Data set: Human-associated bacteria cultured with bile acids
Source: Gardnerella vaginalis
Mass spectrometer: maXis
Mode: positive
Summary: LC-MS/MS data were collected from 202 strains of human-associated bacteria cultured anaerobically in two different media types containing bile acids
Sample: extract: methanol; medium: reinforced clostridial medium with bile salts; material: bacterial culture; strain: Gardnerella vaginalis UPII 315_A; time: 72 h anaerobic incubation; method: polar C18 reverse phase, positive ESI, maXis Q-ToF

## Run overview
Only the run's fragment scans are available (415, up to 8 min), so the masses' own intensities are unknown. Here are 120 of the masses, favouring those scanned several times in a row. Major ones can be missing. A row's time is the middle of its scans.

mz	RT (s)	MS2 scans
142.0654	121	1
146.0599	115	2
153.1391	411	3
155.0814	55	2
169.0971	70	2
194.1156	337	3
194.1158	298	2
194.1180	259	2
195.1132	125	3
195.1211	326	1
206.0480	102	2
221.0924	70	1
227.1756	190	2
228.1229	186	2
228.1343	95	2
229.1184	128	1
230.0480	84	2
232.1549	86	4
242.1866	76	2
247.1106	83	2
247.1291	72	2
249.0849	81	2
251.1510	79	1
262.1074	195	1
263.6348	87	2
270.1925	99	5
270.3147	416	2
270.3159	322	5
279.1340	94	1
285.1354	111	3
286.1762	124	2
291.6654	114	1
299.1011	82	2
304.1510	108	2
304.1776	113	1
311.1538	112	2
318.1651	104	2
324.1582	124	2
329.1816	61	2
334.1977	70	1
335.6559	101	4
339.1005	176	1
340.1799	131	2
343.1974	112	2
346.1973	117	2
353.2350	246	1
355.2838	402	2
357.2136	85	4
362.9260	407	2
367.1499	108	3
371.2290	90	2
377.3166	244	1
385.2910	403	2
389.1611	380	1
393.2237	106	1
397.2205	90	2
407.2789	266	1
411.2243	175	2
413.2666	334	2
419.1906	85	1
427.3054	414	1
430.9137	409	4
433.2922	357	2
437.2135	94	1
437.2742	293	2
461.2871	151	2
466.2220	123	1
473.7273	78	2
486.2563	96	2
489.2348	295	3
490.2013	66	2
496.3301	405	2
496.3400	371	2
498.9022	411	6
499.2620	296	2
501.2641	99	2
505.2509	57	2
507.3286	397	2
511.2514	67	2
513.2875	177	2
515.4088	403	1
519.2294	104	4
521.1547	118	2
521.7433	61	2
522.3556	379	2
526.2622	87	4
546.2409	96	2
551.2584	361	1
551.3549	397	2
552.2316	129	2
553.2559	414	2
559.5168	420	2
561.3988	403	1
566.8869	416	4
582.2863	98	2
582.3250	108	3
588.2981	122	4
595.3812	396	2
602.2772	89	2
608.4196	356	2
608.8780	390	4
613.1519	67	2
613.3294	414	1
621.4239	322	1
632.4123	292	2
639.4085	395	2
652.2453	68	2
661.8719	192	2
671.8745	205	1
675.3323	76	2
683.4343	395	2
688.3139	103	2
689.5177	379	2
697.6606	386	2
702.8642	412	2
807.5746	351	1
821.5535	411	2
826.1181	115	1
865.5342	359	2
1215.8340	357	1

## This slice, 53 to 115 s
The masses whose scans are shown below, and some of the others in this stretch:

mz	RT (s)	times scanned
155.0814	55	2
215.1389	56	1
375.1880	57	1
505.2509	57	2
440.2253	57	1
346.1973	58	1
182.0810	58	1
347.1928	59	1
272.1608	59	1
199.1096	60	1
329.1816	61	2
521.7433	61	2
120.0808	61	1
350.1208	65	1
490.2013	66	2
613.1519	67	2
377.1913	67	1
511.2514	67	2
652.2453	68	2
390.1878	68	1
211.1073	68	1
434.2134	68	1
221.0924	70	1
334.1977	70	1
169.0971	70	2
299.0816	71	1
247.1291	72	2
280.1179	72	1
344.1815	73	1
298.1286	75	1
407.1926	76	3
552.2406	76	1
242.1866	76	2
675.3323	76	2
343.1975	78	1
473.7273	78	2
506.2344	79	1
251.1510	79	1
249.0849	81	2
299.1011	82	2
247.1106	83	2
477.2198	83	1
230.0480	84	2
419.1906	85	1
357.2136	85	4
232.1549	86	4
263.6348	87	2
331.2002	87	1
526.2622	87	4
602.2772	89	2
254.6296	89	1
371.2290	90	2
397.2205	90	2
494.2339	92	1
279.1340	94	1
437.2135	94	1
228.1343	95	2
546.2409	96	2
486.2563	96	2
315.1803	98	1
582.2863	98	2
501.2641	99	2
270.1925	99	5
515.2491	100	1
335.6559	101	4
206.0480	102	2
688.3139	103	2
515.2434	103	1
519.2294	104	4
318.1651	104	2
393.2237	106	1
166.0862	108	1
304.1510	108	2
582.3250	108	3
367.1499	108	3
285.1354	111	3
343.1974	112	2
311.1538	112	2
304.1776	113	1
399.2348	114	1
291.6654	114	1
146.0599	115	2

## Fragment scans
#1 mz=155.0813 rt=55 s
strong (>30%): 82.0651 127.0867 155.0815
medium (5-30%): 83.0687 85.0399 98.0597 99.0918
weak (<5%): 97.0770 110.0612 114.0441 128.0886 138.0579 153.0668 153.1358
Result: Likely Cyclo-prolylglycine, O=C1NCC(=O)N2CCCC12 or a close isomer (C7H10N2O2, [M+H]+). Confidence 0.81. Class: Carboxylic acids and derivatives.
Peak formulas, by exact mass:
  82.0651 = C5H8N+ (C2H3NO2 lost)
  85.0399 = C3H5N2O+ (C4H6O lost)
  97.0770 = C5H9N2+ (C2H2O2 lost)
  98.0597 = C5H8NO+ (C2H3NO lost)
  99.0918 = C5H11N2+ (C2O2 lost)
  127.0867 = C6H11N2O+ (CO lost)
  155.0815 = precursor

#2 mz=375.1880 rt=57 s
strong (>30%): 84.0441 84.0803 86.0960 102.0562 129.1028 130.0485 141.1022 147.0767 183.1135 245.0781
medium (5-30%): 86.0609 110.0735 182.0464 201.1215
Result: Ion C15H27N4O7+, likely [M+H]+ of C15H26N4O7; structure open. A better scan would help confirm this. Confidence 0.89.
Chance of each structure for C15H26N4O7 [M+H]+:
  0.06 Leu-Asn-Glu, CC(C)CC(N)C(=O)NC(CC(N)=O)C(=O)NC(CCC(=O)O)C(=O)O
  0.05 Ile-Asn-Glu, CCC(C)C(N)C(=O)NC(CC(N)=O)C(=O)NC(CCC(=O)O)C(=O)O
  0.89 something else
Peak formulas, by exact mass:
  84.0441 = C4H6NO+
  84.0803 = C5H10N+
  86.0609 = C4H8NO+
  86.0960 = C5H12N+
  129.1028 = C6H13N2O+
  141.1022 = C7H13N2O+
  147.0767 = C5H11N2O3+
  182.0464 = C11H6N2O+•
  183.1135 = C9H15N2O2+
  245.0781 = C9H13N2O6+

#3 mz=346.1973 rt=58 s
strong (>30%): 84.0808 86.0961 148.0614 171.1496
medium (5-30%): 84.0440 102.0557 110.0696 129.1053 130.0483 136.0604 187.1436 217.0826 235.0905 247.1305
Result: Best ion formula, uncertain: C15H28N3O6+. Confidence 0.57.
Chance of each structure for C15H27N3O6 [M+H]+:
  0.04 CCC(NC(=O)C(N)CC(C)C)C(=O)NC(CCC(=O)O)C(=O)O (in silico)
  0.03 CC(C)CC(N)C(=O)NC(C)(C)C(=O)NC(CCC(=O)O)C(=O)O
  0.03 CCC(N)C(=O)NC(CC(C)C)C(=O)NC(CCC(=O)O)C(=O)O (in silico)
  0.90 something else
Peak formulas, by exact mass:
  84.0440 = C4H6NO+
  84.0808 = C5H10N+
  86.0961 = C5H12N+
  102.0557 = C4H8NO2+
  136.0604 = C4H10NO4+
  171.1496 = C9H19N2O+
  187.1436 = C9H19N2O2+
  217.0826 = C8H13N2O5+
  247.1305 = C13H17N3O2+•

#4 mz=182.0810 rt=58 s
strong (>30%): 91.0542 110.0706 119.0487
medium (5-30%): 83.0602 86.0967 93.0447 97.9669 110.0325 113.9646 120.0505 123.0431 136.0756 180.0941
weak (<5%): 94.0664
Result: Composition C9H12NO3+; not identified further. A better scan would help confirm this. Confidence 0.98.
Chance of each structure for C9H11NO3 [M+H]+:
  0.20 Tyrosine, NC(Cc1ccc(O)cc1)C(=O)O
  0.04 o-Tyrosine, NC(Cc1ccccc1O)C(=O)O
  0.04 3-Hydroxyphenylalanine, NC(Cc1cccc(O)c1)C(=O)O
  0.72 something else
Peak formulas, by exact mass:
  91.0542 = C7H7+ (C2H5NO3 lost)
  119.0487 = C8H7O+ (CH5NO2 lost)
  123.0431 = C7H7O2+ (C2H5NO lost)
  136.0756 = C8H10NO+ (CH2O2 lost)

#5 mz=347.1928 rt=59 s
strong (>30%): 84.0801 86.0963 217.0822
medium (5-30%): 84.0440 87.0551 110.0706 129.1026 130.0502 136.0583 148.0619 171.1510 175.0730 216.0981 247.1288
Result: Ion C14H27N4O6+, likely [M+H]+ of C14H26N4O6; structure open. A better scan would help confirm this. Confidence 0.92.
Chance of each structure for C14H26N4O6 [M+H]+:
  0.33 Leu-Gln-Ser, CC(C)CC(N)C(=O)NC(CCC(N)=O)C(=O)NC(CO)C(=O)O
  0.08 Ile-Gln-Ser, CCC(C)C(N)C(=O)NC(CCC(N)=O)C(=O)NC(CO)C(=O)O
  0.59 something else
Peak formulas, by exact mass:
  84.0440 = C4H6NO+
  84.0801 = C5H10N+
  86.0963 = C5H12N+
  87.0551 = C3H7N2O+
  110.0706 = C5H8N3+
  129.1026 = C6H13N2O+
  130.0502 = C5H8NO3+
  175.0730 = C9H9N3O+•
  216.0981 = C8H14N3O4+
  217.0822 = C8H13N2O5+
  247.1288 = C10H19N2O5+

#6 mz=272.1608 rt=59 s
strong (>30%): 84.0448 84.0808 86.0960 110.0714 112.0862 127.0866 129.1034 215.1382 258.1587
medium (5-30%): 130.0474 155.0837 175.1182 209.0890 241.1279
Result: Ion C12H22N3O4+, likely [M+H]+ of C12H21N3O4; structure open. Confidence 0.77.
Chance of each structure for C12H21N3O4 [M+H]+:
  0.11 Gly-Pro-Val, CC(C)C(NC(=O)C1CCCN1C(=O)CN)C(=O)O
  0.89 something else
Peak formulas, by exact mass:
  84.0448 = C4H6NO+
  84.0808 = C5H10N+
  86.0960 = C5H12N+
  110.0714 = C5H8N3+
  112.0862 = C5H10N3+
  127.0866 = C6H11N2O+
  215.1382 = C10H19N2O3+ (C2H3NO lost)

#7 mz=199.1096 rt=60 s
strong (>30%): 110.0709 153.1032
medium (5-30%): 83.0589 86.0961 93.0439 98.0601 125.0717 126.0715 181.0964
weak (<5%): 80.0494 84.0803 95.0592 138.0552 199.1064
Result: Ion C9H15N2O3+, likely [M+H]+ of C9H14N2O3; structure open. Some main peaks are unassigned, so the spectrum may be mixed.

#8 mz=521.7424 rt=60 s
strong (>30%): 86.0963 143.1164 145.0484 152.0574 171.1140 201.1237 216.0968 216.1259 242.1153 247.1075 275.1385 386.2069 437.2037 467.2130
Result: Small ions: 86.0963 C5H12N+. Often a marker: 86.0963 (leucine or isoleucine immonium); isomers are possible. Formula: undetermined. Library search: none.

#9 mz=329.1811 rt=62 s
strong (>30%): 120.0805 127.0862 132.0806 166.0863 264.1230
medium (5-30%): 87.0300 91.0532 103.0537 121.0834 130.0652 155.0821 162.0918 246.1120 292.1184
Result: Ion C14H25N4O5+, likely [M+H]+ of C14H24N4O5; structure open. A better scan would help confirm this. Confidence 0.75.
Peak formulas, by exact mass:
  91.0532 = C7H7+
  103.0537 = C8H7+
  120.0805 = C8H10N+
  127.0862 = C6H11N2O+
  130.0652 = C9H8N+
  132.0806 = C9H10N+
  155.0821 = C7H11N2O2+
  162.0918 = C10H12NO+
  166.0863 = C9H12NO2+

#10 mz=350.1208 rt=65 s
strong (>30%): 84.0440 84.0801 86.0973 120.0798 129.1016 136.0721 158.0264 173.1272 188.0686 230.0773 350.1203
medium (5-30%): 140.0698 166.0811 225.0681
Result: Best ion formula, uncertain: C15H21NNaO7+. A better scan would help confirm this. Confidence 0.78.
Peak formulas, by exact mass:
  84.0440 = C4H6NO+
  84.0801 = C5H10N+
  86.0973 = C5H12N+
  120.0798 = C8H10N+
  140.0698 = C7H10NO2+
  188.0686 = C9H11NNaO2+
  230.0773 = C11H13NNaO3+
  350.1203 = precursor

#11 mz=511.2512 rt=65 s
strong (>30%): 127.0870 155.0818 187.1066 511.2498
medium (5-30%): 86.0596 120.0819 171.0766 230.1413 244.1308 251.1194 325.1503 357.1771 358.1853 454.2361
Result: [M+H]+ of C22H34N6O8; a weak lead is CC(NC(=O)C1CCCN1C(=O)CNC(=O)C1CC(O)CN1C(=O)C1CCCN1C(=O)CN)C(=O)O or something close to it. Confidence 0.51. Class: Polypeptides.
Chance of each structure for C22H34N6O8 [M+H]+:
  0.35 CC(NC(=O)C1CCCN1C(=O)CNC(=O)C1CC(O)CN1C(=O)C1CCCN1C(=O)CN)C(=O)O
  0.65 something else
Peak formulas, by exact mass:
  86.0596 = C4H8NO+
  127.0870 = C6H11N2O+
  155.0818 = C7H11N2O2+
  171.0766 = C7H11N2O3+
  251.1194 = C16H15N2O+
  325.1503 = C14H21N4O5+
  357.1771 = C15H25N4O6+
  511.2498 = precursor

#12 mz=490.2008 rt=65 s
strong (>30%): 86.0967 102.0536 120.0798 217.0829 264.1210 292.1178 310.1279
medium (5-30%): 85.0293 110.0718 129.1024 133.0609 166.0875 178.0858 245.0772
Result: Small ions: 129.1024 C6H13N2O+, 86.0967 C5H12N+, 85.0293 C4H5O2+. Often a marker: 86.0967 (leucine or isoleucine immonium); isomers are possible. Formula: undetermined. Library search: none.

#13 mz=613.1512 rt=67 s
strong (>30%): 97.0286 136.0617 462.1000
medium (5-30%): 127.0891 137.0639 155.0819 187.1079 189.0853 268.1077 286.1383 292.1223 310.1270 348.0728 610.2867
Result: Ion C20H26N10O11P+, likely [M+H]+ of C20H25N10O11P; structure open. Confidence 0.74. Class: Purine nucleotides.
Chance of each structure for C20H25N10O11P [M+H]+:
  0.21 Nc1nc2c(ncn2C2OC(COP(=O)(O)OC3C(CO)OC(n4cnc5c(N)ncnc54)C3O)C(O)C2O)c(=O)[nH]1
  0.15 Nc1nc2c(ncn2C2OC(CO)C(O)C2OP(=O)(O)OCC2OC(n3cnc4c(N)ncnc43)C(O)C2O)c(=O)[nH]1
  0.10 Nc1nc2c(ncn2C2OC(CO)C(OP(=O)(O)OCC3OC(n4cnc5c(N)ncnc54)C(O)C3O)C2O)c(=O)[nH]1
  0.04 COC1OC(n2cnc3c(=O)[nH]c(N)nc32)C(O)C1OP(=O)(O)OCC1OC(n2cnc3c(N)ncnc32)C(O)C1O
  0.04 COC1OC(n2cnc3c(N)ncnc32)C(O)C1OP(=O)(O)OCC1OC(n2cnc3c(=O)[nH]c(N)nc32)C(O)C1O
  0.46 something else
Peak formulas, by exact mass:
  97.0286 = C5H5O2+
  136.0617 = C5H6N5+
  155.0819 = C7H11N2O2+
  187.1079 = C8H15N2O3+

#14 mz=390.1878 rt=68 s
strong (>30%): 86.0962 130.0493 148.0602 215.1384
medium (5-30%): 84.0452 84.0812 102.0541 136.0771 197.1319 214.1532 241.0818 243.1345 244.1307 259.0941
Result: [M+H]+ of C16H27N3O8; a weak lead is Leu-Glu-Glu, CC(C)CC(N)C(=O)NC(CCC(=O)O)C(=O)NC(CCC(=O)O)C(=O)O or something close to it. Confidence 0.52.
Chance of each structure for C16H27N3O8 [M+H]+:
  0.40 Leu-Glu-Glu, CC(C)CC(N)C(=O)NC(CCC(=O)O)C(=O)NC(CCC(=O)O)C(=O)O
  0.06 Ile-Glu-Glu, CCC(C)C(N)C(=O)NC(CCC(=O)O)C(=O)NC(CCC(=O)O)C(=O)O
  0.54 something else
Peak formulas, by exact mass:
  84.0452 = C4H6NO+
  84.0812 = C5H10N+
  86.0962 = C5H12N+
  102.0541 = C4H8NO2+
  130.0493 = C5H8NO3+
  148.0602 = C5H10NO4+
  197.1319 = C15H17+
  215.1384 = C10H19N2O3+
  241.0818 = C10H13N2O5+
  243.1345 = C11H19N2O4+
  259.0941 = C13H13N3O3+•

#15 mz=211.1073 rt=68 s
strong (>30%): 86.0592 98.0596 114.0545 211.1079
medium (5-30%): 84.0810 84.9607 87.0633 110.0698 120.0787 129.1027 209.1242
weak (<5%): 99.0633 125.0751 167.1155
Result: [M+H]+ of C10H14N2O3; a weak lead is Cyclic-Pro-hyp, O=C1C2CC(O)CN2C(=O)C2CCCN12 or something close to it. Confidence 0.60. Class: Carboxylic acids and derivatives.
Peak formulas, by exact mass:
  84.0810 = C5H10N+
  86.0592 = C4H8NO+
  98.0596 = C5H8NO+
  114.0545 = C5H8NO2+ (C5H7NO lost)
  129.1027 = C6H13N2O+ (C4H2O2 lost)
  211.1079 = precursor

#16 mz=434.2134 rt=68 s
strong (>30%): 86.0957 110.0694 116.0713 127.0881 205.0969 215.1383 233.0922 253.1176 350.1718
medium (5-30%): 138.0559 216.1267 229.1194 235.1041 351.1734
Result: Small ions: 116.0713 C5H10NO2+, 86.0957 C5H12N+. Often a marker: 86.0957 (leucine or isoleucine immonium); isomers are possible. Formula: undetermined. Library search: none.

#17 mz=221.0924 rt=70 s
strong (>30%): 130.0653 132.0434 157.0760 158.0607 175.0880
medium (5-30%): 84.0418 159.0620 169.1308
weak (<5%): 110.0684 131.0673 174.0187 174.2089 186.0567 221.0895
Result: Tentatively Oxindolylalanine, NC(CC1C(=O)Nc2ccccc21)C(=O)O (C11H12N2O3, [M+H]+). A better scan would help confirm this. Confidence 0.51.
Chance of each structure for C11H12N2O3 [M+H]+:
  0.51 Oxindolylalanine, NC(CC1C(=O)Nc2ccccc21)C(=O)O
  0.49 something else
Peak formulas, by exact mass:
  130.0653 = C9H8N+ (C2H5NO3 lost)
  132.0434 = C8H6NO+ (C3H7NO2 lost)
  157.0760 = C10H9N2+ (CH2O2 + H2O lost)
  158.0607 = C10H8NO+ (CH5NO2 lost)
  221.0895 = precursor

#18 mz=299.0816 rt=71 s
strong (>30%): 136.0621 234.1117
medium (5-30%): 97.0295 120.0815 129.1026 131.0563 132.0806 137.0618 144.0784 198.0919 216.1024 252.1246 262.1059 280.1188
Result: Small ions: 132.0806 C9H10N+, 129.1026 C6H13N2O+, 120.0815 C8H10N+. Often a marker: 120.0815 (phenylalanine immonium); isomers are possible. Formula: undetermined. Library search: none.

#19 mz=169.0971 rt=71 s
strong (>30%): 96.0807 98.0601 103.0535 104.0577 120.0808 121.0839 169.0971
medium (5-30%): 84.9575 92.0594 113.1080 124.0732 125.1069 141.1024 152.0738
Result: Best ion formula, uncertain: C8H13N2O2+.

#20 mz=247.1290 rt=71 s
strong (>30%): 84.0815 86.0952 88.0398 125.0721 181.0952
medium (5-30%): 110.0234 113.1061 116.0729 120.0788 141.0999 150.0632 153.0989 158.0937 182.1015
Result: Composition C10H19N2O5+; not identified further. Confidence 0.94. Class: Carboxylic acids and derivatives. A better scan would help confirm this.
Chance of each structure for C10H18N2O5 [M+H]+:
  0.13 aspartylleucine, CC(C)CC(NC(=O)C(N)CC(=O)O)C(=O)O
  0.06 Asp-Ile, CCC(C)C(NC(=O)C(N)CC(=O)O)C(=O)O
  0.05 Leu-Asp, CC(C)CC(N)C(=O)NC(CC(=O)O)C(=O)O
  0.76 something else
Peak formulas, by exact mass:
  84.0815 = C5H10N+
  88.0398 = C3H6NO2+
  110.0234 = C5H4NO2+

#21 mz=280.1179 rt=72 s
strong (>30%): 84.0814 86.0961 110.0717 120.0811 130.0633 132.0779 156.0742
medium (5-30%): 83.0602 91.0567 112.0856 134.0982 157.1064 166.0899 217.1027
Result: Ion C14H18NO5+, likely [M+H]+ of C14H17NO5; structure open.

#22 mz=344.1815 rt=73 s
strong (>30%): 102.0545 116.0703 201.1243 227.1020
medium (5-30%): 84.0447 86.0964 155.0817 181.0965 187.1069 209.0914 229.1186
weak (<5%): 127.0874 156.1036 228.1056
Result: [M+H]+ of C15H25N3O6; a weak lead is Glu-Val-Pro, CC(C)C(NC(=O)C(N)CCC(=O)O)C(=O)N1CCCC1C(=O)O or something close to it. Confidence 0.54. Class: Carboxylic acids and derivatives.
Peak formulas, by exact mass:
  84.0447 = C4H6NO+
  86.0964 = C5H12N+
  102.0545 = C4H8NO2+
  116.0703 = C5H10NO2+
  127.0874 = C6H11N2O+
  155.0817 = C7H11N2O2+
  181.0965 = C9H13N2O2+
  187.1069 = C8H15N2O3+
  201.1243 = C9H17N2O3+
  209.0914 = C10H13N2O3+
  227.1020 = C10H15N2O4+
  229.1186 = C10H17N2O4+

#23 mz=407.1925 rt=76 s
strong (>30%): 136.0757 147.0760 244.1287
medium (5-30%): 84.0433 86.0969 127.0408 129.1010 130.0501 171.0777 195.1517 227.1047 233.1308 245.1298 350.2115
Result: Best ion formula, uncertain: C19H27N4O6+. Confidence 0.56.
Chance of each structure for C19H26N4O6 [M+H]+:
  0.24 Tyr-Pro-Gln, NC(=O)CCC(NC(=O)C1CCCN1C(=O)C(N)Cc1ccc(O)cc1)C(=O)O
  0.76 something else
Peak formulas, by exact mass:
  86.0969 = C5H12N+
  130.0501 = C5H8NO3+
  136.0757 = C8H10NO+
  147.0760 = C5H11N2O3+
  227.1047 = C13H13N3O+•
  244.1287 = C10H18N3O4+

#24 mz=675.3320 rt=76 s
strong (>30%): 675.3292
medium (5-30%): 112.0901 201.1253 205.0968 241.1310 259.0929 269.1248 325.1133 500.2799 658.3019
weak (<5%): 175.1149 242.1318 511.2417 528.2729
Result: Ion C27H47N8O12+, likely [M+H]+ of C27H46N8O12; structure open. A better scan would help confirm this. Confidence 0.78.
Chance of each structure for C27H46N8O12 [M+H]+:
  0.12 CC(C)CC(NC(=O)C(CCC(=O)O)NC(=O)C(N)CCCN=C(N)N)C(=O)NC(CCC(=O)O)C(=O)NC(CCC(=O)O)C(=O)O
  0.03 CCC(C)C(NC(=O)C(CCC(=O)O)NC(=O)C(N)CCCNC(=N)N)C(=O)NC(CCC(=O)O)C(=O)NC(CCC(=O)O)C(=O)O (in silico)
  0.85 something else
Peak formulas, by exact mass:
  201.1253 = C12H15N3+•
  205.0968 = C11H13N2O2+
  658.3019 = C27H44N7O12+ (NH3 lost)
  675.3292 = precursor

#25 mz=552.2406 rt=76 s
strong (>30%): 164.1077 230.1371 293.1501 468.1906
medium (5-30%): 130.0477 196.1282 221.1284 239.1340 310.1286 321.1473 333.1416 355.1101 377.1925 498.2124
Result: Ion C22H38N3O13+, likely [M+H]+ of C22H37N3O13; structure open. A better scan would help confirm this. Confidence 0.71.
Peak formulas, by exact mass:
  164.1077 = C10H14NO+
  196.1282 = C6H18N3O4+
  221.1284 = C12H17N2O2+
  293.1501 = C15H21N2O4+
  310.1286 = C15H20NO6+
  333.1416 = C14H23NO8+•
  377.1925 = C16H29N2O8+

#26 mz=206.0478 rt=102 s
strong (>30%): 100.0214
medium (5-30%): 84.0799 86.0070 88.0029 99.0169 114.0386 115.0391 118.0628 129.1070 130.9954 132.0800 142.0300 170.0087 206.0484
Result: Best ion formula, uncertain: C7H12NO4S+. Confidence 0.66. Class: Carboxylic acids and derivatives.
Chance of each structure for C7H11NO4S [M+H]+:
  0.10 Dacisteine, CC(=O)NC(CSC(C)=O)C(=O)O
  0.90 something else
Peak formulas, by exact mass:
  84.0799 = C5H10N+
  88.0029 = C2H2NO3+
  100.0214 = C4H6NS+
  115.0391 = C5H7O3+ (C2H5NOS lost)
  206.0484 = precursor

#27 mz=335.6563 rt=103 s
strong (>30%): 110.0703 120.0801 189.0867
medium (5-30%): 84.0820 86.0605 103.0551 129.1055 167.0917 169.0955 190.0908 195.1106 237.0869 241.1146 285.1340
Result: Small ions: 120.0801 C8H10N+, 103.0551 C8H7+, 86.0605 C4H8NO+. Often a marker: 120.0801 (phenylalanine immonium); isomers are possible. Formula: undetermined. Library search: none.

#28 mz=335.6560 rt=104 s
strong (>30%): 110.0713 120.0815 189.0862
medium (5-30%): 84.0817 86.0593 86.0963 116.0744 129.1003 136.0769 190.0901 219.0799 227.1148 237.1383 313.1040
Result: Small ions: 120.0815 C8H10N+, 86.0963 C5H12N+, 86.0593 C4H8NO+, 84.0817 C5H10N+. Often a marker: 120.0815 (phenylalanine immonium); isomers are possible. Formula: undetermined. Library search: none.

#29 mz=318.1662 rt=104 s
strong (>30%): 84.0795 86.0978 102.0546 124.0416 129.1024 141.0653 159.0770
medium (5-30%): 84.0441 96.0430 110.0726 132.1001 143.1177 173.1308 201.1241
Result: Best ion formula, uncertain: C13H24N3O6+. Confidence 0.56.
Chance of each structure for C13H23N3O6 [M+H]+:
  0.14 Gly-Glu-Leu, CC(C)CC(NC(=O)C(CCC(=O)O)NC(=O)CN)C(=O)O
  0.08 Leu-Glu-Gly, CC(C)CC(N)C(=O)NC(CCC(=O)O)C(=O)NCC(=O)O
  0.05 Glu-Gly-Ile, CCC(C)C(NC(=O)CNC(=O)C(N)CCC(=O)O)C(=O)O
  0.05 Gly-Glu-Ile, CCC(C)C(NC(=O)C(CCC(=O)O)NC(=O)CN)C(=O)O
  0.04 Glu-Gly-Leu, CC(C)CC(NC(=O)CNC(=O)C(N)CCC(=O)O)C(=O)O
  0.64 something else
Peak formulas, by exact mass:
  84.0441 = C4H6NO+
  102.0546 = C4H8NO2+
  129.1024 = C6H13N2O+
  141.0653 = C6H9N2O2+
  143.1177 = C7H15N2O+
  159.0770 = C6H11N2O3+
  201.1241 = C9H17N2O3+

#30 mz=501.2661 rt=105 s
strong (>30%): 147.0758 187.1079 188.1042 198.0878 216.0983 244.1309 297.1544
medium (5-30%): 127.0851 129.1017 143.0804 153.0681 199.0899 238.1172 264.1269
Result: Ion C21H37N6O8+, likely [M+H]+ of C21H36N6O8; structure open. A better scan would help confirm this. Confidence 0.76.
Peak formulas, by exact mass:
  129.1017 = C6H13N2O+
  147.0758 = C5H11N2O3+
  187.1079 = C8H15N2O3+
  198.0878 = C8H12N3O3+
  216.0983 = C8H14N3O4+
  264.1269 = C17H16N2O+•

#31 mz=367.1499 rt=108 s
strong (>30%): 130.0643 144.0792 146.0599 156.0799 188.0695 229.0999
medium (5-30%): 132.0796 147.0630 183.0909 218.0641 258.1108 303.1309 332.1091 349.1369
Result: [M+H]+ of C17H22N2O7; a weak lead is 1-beta-D-Glucopyranosyl-L-tryptophan, NC(Cc1cn(C2OC(CO)C(O)C(O)C2O)c2ccccc12)C(=O)O or something close to it. A better scan would help confirm this. Confidence 0.59.
Chance of each structure for C17H22N2O7 [M+H]+:
  0.40 1-beta-D-Glucopyranosyl-L-tryptophan, NC(Cc1cn(C2OC(CO)C(O)C(O)C2O)c2ccccc12)C(=O)O
  0.60 something else
Peak formulas, by exact mass:
  130.0643 = C9H8N+
  146.0599 = C9H8NO+
  156.0799 = C11H10N+
  183.0909 = C12H11N2+
  188.0695 = C11H10NO2+
  258.1108 = C12H18O6+•
  303.1309 = C13H21NO7+•

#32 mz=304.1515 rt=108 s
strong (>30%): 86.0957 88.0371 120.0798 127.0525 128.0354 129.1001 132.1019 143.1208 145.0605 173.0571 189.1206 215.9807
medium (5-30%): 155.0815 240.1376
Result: Composition C12H22N3O6+; not identified further. A better scan would help confirm this.

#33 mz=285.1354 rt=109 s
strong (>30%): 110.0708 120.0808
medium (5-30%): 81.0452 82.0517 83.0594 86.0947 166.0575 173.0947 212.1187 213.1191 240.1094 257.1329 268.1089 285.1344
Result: Best ion formula, uncertain: C15H17N4O2+. Confidence 0.58.
Chance of each structure for C15H16N4O2 [M+H]+:
  0.39 CYCLO(-HIS-PHE), O=C1NC(Cc2cnc[nH]2)C(=O)NC1Cc1ccccc1
  0.61 something else
Peak formulas, by exact mass:
  81.0452 = C4H5N2+
  83.0594 = C4H7N2+
  110.0708 = C5H8N3+
  120.0808 = C8H10N+
  173.0947 = C10H11N3+•
  212.1187 = C13H14N3+ (C2H3NO2 lost)
  268.1089 = C15H14N3O2+ (NH3 lost)
  285.1344 = precursor

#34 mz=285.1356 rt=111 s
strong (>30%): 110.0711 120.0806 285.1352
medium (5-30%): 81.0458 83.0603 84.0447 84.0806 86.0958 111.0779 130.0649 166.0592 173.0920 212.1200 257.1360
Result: [M+H]+ of C15H16N4O2; a weak lead is CYCLO(-HIS-PHE), O=C1NC(Cc2cnc[nH]2)C(=O)NC1Cc1ccccc1 or something close to it. Confidence 0.67.
Peak formulas, by exact mass:
  83.0603 = C4H7N2+
  84.0447 = C4H6NO+
  84.0806 = C5H10N+
  86.0958 = C5H12N+
  110.0711 = C5H8N3+
  120.0806 = C8H10N+
  130.0649 = C9H8N+
  285.1352 = precursor

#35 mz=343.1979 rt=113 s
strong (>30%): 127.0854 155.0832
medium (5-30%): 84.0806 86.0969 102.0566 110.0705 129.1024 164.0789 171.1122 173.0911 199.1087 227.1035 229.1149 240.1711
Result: Best ion formula, uncertain: C15H27N4O5+.

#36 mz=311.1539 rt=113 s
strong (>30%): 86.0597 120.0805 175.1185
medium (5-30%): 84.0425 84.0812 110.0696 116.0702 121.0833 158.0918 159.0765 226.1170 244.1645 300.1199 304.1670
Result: Small ions: 158.0918 C6H12N3O2+, 120.0805 C8H10N+, 116.0702 C5H10NO2+, 86.0597 C4H8NO+, 84.0812 C5H10N+. Often a marker: 120.0805 (phenylalanine immonium), 84.0812 (lysine or pipecolate immonium); isomers are possible. Formula: undetermined. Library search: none.

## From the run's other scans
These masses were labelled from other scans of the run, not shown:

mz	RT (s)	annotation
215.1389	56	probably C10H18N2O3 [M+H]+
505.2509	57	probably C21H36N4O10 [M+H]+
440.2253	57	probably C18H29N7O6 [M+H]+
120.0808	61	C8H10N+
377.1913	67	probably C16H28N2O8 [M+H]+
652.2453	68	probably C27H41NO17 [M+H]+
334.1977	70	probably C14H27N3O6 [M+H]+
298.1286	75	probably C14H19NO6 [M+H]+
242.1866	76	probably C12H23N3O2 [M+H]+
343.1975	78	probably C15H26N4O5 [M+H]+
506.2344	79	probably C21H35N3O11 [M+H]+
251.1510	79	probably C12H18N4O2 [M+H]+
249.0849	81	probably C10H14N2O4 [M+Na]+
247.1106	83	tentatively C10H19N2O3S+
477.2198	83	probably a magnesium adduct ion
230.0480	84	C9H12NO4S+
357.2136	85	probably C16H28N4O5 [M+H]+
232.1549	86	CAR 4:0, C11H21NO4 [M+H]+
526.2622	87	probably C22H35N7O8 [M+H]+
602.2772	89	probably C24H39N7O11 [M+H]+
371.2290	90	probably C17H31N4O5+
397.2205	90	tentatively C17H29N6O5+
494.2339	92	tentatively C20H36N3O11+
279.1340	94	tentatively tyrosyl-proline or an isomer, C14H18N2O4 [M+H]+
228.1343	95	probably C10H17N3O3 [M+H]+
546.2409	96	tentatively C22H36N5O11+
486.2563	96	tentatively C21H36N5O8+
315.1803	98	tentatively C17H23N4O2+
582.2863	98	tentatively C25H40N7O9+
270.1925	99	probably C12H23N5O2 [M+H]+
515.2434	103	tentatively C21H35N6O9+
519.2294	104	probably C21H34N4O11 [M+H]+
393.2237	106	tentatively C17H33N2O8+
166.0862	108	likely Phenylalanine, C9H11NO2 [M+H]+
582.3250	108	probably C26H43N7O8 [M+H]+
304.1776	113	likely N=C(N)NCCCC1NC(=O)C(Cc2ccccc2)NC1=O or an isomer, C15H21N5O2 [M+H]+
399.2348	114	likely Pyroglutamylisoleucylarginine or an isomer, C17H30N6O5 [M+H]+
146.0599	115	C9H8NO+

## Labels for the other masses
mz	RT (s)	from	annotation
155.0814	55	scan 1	likely Cyclo-prolylglycine or an isomer, C7H10N2O2 [M+H]+
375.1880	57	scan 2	probably C15H26N4O7 [M+H]+
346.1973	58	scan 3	tentatively C15H28N3O6+
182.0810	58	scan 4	probably C9H12NO3+
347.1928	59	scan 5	probably C14H26N4O6 [M+H]+
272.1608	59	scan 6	probably C12H21N3O4 [M+H]+
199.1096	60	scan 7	probably C9H14N2O3 [M+H]+ (the spectrum may be mixed)
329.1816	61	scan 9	probably C14H24N4O5 [M+H]+
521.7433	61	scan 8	not assigned
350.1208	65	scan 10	tentatively C15H21NNaO7+
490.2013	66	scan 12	not assigned
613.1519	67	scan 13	probably C20H25N10O11P [M+H]+
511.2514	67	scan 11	tentatively CC(NC(=O)C1CCCN1C(=O)CNC(=O)C1CC(O)CN1C(=O)C1CCCN1C(=O)CN)C(=O)O or an isomer, C22H34N6O8 [M+H]+
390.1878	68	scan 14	tentatively Leu-Glu-Glu or an isomer, C16H27N3O8 [M+H]+
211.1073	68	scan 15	tentatively Cyclic-Pro-hyp or an isomer, C10H14N2O3 [M+H]+
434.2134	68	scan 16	not assigned
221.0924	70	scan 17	tentatively Oxindolylalanine, C11H12N2O3 [M+H]+
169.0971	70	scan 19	tentatively C8H13N2O2+
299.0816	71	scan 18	not assigned
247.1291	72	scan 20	probably C10H19N2O5+
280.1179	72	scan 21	probably C14H17NO5 [M+H]+
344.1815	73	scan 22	tentatively Glu-Val-Pro or an isomer, C15H25N3O6 [M+H]+
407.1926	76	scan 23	tentatively C19H27N4O6+
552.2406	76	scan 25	probably C22H37N3O13 [M+H]+
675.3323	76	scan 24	probably C27H46N8O12 [M+H]+
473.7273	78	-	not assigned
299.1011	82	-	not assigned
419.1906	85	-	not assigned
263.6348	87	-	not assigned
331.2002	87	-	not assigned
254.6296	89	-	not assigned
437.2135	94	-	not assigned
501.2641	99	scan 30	probably C21H36N6O8 [M+H]+
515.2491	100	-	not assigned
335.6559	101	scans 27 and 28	not assigned
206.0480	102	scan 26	tentatively C7H12NO4S+
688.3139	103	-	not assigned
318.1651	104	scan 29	tentatively C13H24N3O6+
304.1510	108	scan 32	probably C12H22N3O6+
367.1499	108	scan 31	tentatively 1-beta-D-Glucopyranosyl-L-tryptophan or an isomer, C17H22N2O7 [M+H]+
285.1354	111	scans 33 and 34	tentatively CYCLO(-HIS-PHE) or an isomer, C15H16N4O2 [M+H]+
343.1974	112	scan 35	tentatively C15H27N4O5+
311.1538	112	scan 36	not assigned
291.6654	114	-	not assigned